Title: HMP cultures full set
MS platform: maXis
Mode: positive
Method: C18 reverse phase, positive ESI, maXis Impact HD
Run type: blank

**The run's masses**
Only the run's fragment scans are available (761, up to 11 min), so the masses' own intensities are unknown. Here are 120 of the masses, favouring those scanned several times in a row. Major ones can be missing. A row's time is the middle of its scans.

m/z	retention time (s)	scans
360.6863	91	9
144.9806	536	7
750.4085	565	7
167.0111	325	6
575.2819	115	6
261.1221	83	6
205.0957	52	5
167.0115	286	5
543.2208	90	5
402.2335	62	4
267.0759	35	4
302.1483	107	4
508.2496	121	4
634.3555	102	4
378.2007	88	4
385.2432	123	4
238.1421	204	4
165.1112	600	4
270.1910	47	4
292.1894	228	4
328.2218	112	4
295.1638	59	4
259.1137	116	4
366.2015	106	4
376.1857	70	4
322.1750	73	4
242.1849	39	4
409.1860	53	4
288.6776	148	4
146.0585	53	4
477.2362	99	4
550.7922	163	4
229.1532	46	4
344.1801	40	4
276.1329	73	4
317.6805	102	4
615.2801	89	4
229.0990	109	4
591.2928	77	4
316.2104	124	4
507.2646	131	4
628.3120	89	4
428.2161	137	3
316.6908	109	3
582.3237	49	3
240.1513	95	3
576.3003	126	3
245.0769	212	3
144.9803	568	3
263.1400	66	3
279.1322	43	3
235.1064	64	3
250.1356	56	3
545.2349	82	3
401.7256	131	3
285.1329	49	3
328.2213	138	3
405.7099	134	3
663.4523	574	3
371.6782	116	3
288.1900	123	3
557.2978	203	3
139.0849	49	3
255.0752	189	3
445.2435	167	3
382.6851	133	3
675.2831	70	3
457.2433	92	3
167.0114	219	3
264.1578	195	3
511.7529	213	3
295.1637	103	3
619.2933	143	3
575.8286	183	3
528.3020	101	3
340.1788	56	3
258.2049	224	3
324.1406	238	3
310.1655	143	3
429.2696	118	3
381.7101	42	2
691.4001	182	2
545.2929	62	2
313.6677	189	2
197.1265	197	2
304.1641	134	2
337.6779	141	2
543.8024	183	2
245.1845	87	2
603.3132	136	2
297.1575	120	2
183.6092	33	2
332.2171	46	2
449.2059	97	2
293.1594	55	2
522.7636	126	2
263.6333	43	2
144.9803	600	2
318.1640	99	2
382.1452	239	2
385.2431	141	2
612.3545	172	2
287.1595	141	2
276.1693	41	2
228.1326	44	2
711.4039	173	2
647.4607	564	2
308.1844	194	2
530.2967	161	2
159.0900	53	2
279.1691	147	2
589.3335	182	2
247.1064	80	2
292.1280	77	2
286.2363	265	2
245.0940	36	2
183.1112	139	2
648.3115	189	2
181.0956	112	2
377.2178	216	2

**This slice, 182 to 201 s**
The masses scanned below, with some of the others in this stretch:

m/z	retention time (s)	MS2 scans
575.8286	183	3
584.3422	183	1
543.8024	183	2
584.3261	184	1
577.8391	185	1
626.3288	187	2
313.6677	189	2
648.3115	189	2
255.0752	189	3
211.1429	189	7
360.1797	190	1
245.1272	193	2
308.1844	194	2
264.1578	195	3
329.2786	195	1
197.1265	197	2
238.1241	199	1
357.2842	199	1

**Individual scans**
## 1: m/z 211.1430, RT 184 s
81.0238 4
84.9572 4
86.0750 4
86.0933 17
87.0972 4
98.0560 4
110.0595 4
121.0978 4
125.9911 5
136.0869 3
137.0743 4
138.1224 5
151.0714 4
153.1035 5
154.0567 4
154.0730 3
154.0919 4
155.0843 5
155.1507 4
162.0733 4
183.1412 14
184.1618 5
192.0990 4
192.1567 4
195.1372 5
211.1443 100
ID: Tentative composition C11H19N2O2+. This scan alone may not settle the call.

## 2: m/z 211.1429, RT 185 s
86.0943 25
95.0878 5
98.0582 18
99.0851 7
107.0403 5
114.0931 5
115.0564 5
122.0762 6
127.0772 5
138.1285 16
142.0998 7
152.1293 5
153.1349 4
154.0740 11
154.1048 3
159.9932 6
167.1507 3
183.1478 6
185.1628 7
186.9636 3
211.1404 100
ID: Mass differences fit CO to 183.1478.

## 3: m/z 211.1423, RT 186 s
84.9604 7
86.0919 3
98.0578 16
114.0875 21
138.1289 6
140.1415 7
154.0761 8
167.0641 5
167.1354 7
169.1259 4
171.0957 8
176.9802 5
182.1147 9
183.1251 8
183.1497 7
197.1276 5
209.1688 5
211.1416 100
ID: The ion is C11H19N2O2+. This scan alone may not settle the call.

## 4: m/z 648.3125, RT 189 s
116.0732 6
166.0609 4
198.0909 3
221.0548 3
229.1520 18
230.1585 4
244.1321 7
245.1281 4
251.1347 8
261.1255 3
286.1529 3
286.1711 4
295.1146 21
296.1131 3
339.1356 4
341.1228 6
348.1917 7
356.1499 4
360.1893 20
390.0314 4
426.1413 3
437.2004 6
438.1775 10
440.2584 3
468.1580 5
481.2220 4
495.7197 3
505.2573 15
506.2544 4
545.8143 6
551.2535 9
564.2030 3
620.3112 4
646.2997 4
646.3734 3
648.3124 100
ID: Tentative composition C31H43N7NaO7+. This scan alone may not settle the call. Confidence 0.76.
Peaks:
- 166.0609 C7H8N3O2+
- 198.0909 C13H12NO+
- 229.1520 C9H22N2NaO3+
- 230.1585 C7H21N5NaO2+
- 244.1321 C15H18NO2+
- 390.0314 C17H9N3NaO7+
- 551.2535 C26H36N6NaO6+ (loss of C5H7NO)
- 620.3112 C30H43N7NaO6+ (loss of CO)
- 648.3124 C31H43N7NaO7+ precursor

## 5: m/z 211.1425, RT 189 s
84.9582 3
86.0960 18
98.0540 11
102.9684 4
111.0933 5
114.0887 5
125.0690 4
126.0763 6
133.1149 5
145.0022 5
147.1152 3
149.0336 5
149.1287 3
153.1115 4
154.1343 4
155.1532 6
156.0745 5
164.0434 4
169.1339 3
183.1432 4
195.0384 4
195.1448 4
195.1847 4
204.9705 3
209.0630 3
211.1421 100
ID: The ion is C11H19N2O2+. This scan alone may not settle the call.

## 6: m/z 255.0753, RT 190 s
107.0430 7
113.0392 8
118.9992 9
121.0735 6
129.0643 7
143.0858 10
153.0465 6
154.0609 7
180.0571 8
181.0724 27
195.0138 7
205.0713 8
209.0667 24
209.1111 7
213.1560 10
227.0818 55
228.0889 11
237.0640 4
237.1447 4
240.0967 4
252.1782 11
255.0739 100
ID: The ion is C14H11N2O3+. This scan alone may not settle the call.

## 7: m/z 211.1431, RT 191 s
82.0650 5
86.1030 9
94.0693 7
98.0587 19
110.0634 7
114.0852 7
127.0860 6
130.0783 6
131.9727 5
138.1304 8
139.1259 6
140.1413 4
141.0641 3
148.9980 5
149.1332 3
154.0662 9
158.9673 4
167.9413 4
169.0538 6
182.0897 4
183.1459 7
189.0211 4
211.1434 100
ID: The ion is C11H19N2O2+. This scan alone may not settle the call.

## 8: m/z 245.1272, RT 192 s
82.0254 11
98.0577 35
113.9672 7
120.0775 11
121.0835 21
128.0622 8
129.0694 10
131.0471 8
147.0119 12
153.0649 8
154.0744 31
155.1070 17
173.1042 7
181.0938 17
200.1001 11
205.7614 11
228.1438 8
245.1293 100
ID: Tentative composition C14H17N2O2+.

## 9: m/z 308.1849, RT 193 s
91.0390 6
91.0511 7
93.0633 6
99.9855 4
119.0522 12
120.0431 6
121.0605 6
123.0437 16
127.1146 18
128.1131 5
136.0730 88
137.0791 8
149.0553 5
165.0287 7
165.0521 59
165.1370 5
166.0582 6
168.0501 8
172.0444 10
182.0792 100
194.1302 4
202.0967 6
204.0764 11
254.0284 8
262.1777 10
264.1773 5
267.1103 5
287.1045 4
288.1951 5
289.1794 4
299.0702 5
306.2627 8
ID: The ion is C17H26NO4+. This scan alone may not settle the call. Much of the strong signal is not assigned to this ion.

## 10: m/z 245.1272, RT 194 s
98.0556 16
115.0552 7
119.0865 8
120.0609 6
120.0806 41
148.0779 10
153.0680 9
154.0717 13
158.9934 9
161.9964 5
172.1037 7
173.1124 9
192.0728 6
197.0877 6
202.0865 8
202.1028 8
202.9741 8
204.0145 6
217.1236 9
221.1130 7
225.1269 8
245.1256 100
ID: [M+H]+ of C14H16N2O2; a weak lead is cyclo(L-Phe-D-Pro), O=C1NC(Cc2ccccc2)C(=O)N2CCCC12 or something close to it.

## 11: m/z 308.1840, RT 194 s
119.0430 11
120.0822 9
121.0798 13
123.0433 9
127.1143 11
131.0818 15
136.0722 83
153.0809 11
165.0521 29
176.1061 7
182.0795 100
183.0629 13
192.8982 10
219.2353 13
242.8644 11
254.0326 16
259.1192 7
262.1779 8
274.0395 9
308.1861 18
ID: [M+H]+ of C17H25NO4; probably Tyr-C8:0, CCCCCCCC(=O)NC(Cc1ccc(O)cc1)C(=O)O or a near isomer. This scan alone may not settle the call. Confidence 0.70.
Peaks:
- 123.0433 C7H7O2+ (loss of C10H19NO2)
- 176.1061 C11H14NO+ (loss of C6H12O3)
- 182.0795 C9H12NO3+ (loss of C8H14O)
- 262.1779 C16H24NO2+ (loss of CH2O2)
- 308.1861 C17H26NO4+ precursor
Ranked candidates for C17H25NO4 [M+H]+:
- Tyr-C8:0, CCCCCCCC(=O)NC(Cc1ccc(O)cc1)C(=O)O 38%
- CCC(C)CCCC(=O)NC(Cc1ccc(O)cc1)C(=O)O (in silico) 3%
- something else 59%

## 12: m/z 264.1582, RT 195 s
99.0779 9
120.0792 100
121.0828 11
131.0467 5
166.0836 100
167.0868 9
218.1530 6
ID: The ion is C15H22NO3+. This scan alone may not settle the call. Much of the strong signal is not assigned to this ion.

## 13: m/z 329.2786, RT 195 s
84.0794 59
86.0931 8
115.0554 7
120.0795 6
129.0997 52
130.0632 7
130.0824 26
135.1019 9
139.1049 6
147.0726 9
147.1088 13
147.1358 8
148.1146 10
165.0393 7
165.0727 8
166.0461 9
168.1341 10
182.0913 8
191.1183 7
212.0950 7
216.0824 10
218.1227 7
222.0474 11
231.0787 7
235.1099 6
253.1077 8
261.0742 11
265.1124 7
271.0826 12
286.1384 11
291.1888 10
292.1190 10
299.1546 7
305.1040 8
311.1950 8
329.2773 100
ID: [M+H]+ of C18H36N2O3; a weak lead is Lys-C12:0, CCCCCCCCCCCC(=O)NC(CCCCN)C(=O)O or something close to it. Much of the strong signal is not assigned to this ion.

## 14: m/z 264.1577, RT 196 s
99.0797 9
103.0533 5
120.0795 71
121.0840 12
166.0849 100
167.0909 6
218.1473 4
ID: [M+H]+ of C15H21NO3; best candidate, uncertain: Phe-C6:0, CCCCCC(=O)NC(Cc1ccccc1)C(=O)O. Confidence 0.64. Likely class: Carboxylic acids and derivatives.
Peaks:
- 99.0797 C6H11O+ (loss of C9H11NO2)
- 103.0533 C8H7+ (loss of C7H15NO3)
- 166.0849 C9H12NO2+ (loss of C6H10O)
Ranked candidates for C15H21NO3 [M+H]+:
- Phe-C6:0, CCCCCC(=O)NC(Cc1ccccc1)C(=O)O 64%
- 2-(4-methylpentanoylamino)-3-phenylpropanoic acid, CC(C)CCC(=O)NC(Cc1ccccc1)C(=O)O 7%
- something else 29%

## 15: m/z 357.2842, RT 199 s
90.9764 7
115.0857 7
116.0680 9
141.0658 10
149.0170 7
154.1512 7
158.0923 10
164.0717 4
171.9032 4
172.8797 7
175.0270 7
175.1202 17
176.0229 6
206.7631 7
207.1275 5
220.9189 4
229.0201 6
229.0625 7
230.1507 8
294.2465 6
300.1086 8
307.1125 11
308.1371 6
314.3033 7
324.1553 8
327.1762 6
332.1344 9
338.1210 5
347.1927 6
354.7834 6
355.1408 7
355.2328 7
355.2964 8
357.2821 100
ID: Tentative composition C18H37N4O3+. This scan alone may not settle the call.

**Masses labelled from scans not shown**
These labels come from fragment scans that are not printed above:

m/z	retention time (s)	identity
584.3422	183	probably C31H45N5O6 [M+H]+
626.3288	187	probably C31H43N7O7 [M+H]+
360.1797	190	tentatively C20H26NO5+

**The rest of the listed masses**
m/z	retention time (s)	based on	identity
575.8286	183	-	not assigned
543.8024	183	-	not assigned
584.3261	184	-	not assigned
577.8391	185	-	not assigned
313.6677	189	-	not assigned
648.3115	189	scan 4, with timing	probably [M+Na]+ of the molecule that gives 626.3288 (C31H43N7O7)
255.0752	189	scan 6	probably C14H11N2O3+
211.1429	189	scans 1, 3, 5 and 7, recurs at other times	tentatively C11H19N2O2+ (perhaps background, or a peak's tail)
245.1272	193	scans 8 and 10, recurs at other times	tentatively cyclo(L-Phe-D-Pro) or an isomer, C14H16N2O2 [M+H]+ (perhaps background, or a peak's tail)
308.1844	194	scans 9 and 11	likely Tyr-C8:0 or an isomer, C17H25NO4 [M+H]+
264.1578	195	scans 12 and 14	tentatively Phe-C6:0, C15H21NO3 [M+H]+
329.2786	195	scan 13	tentatively Lys-C12:0 or an isomer, C18H36N2O3 [M+H]+ (the spectrum may be mixed)
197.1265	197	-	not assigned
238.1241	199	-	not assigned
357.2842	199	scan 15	tentatively C18H37N4O3+

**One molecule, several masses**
- At 187 s, 2 masses probably come from one molecule, C31H43N7O7: 626.3288 [M+H]+ and 648.3115 [M+Na]+.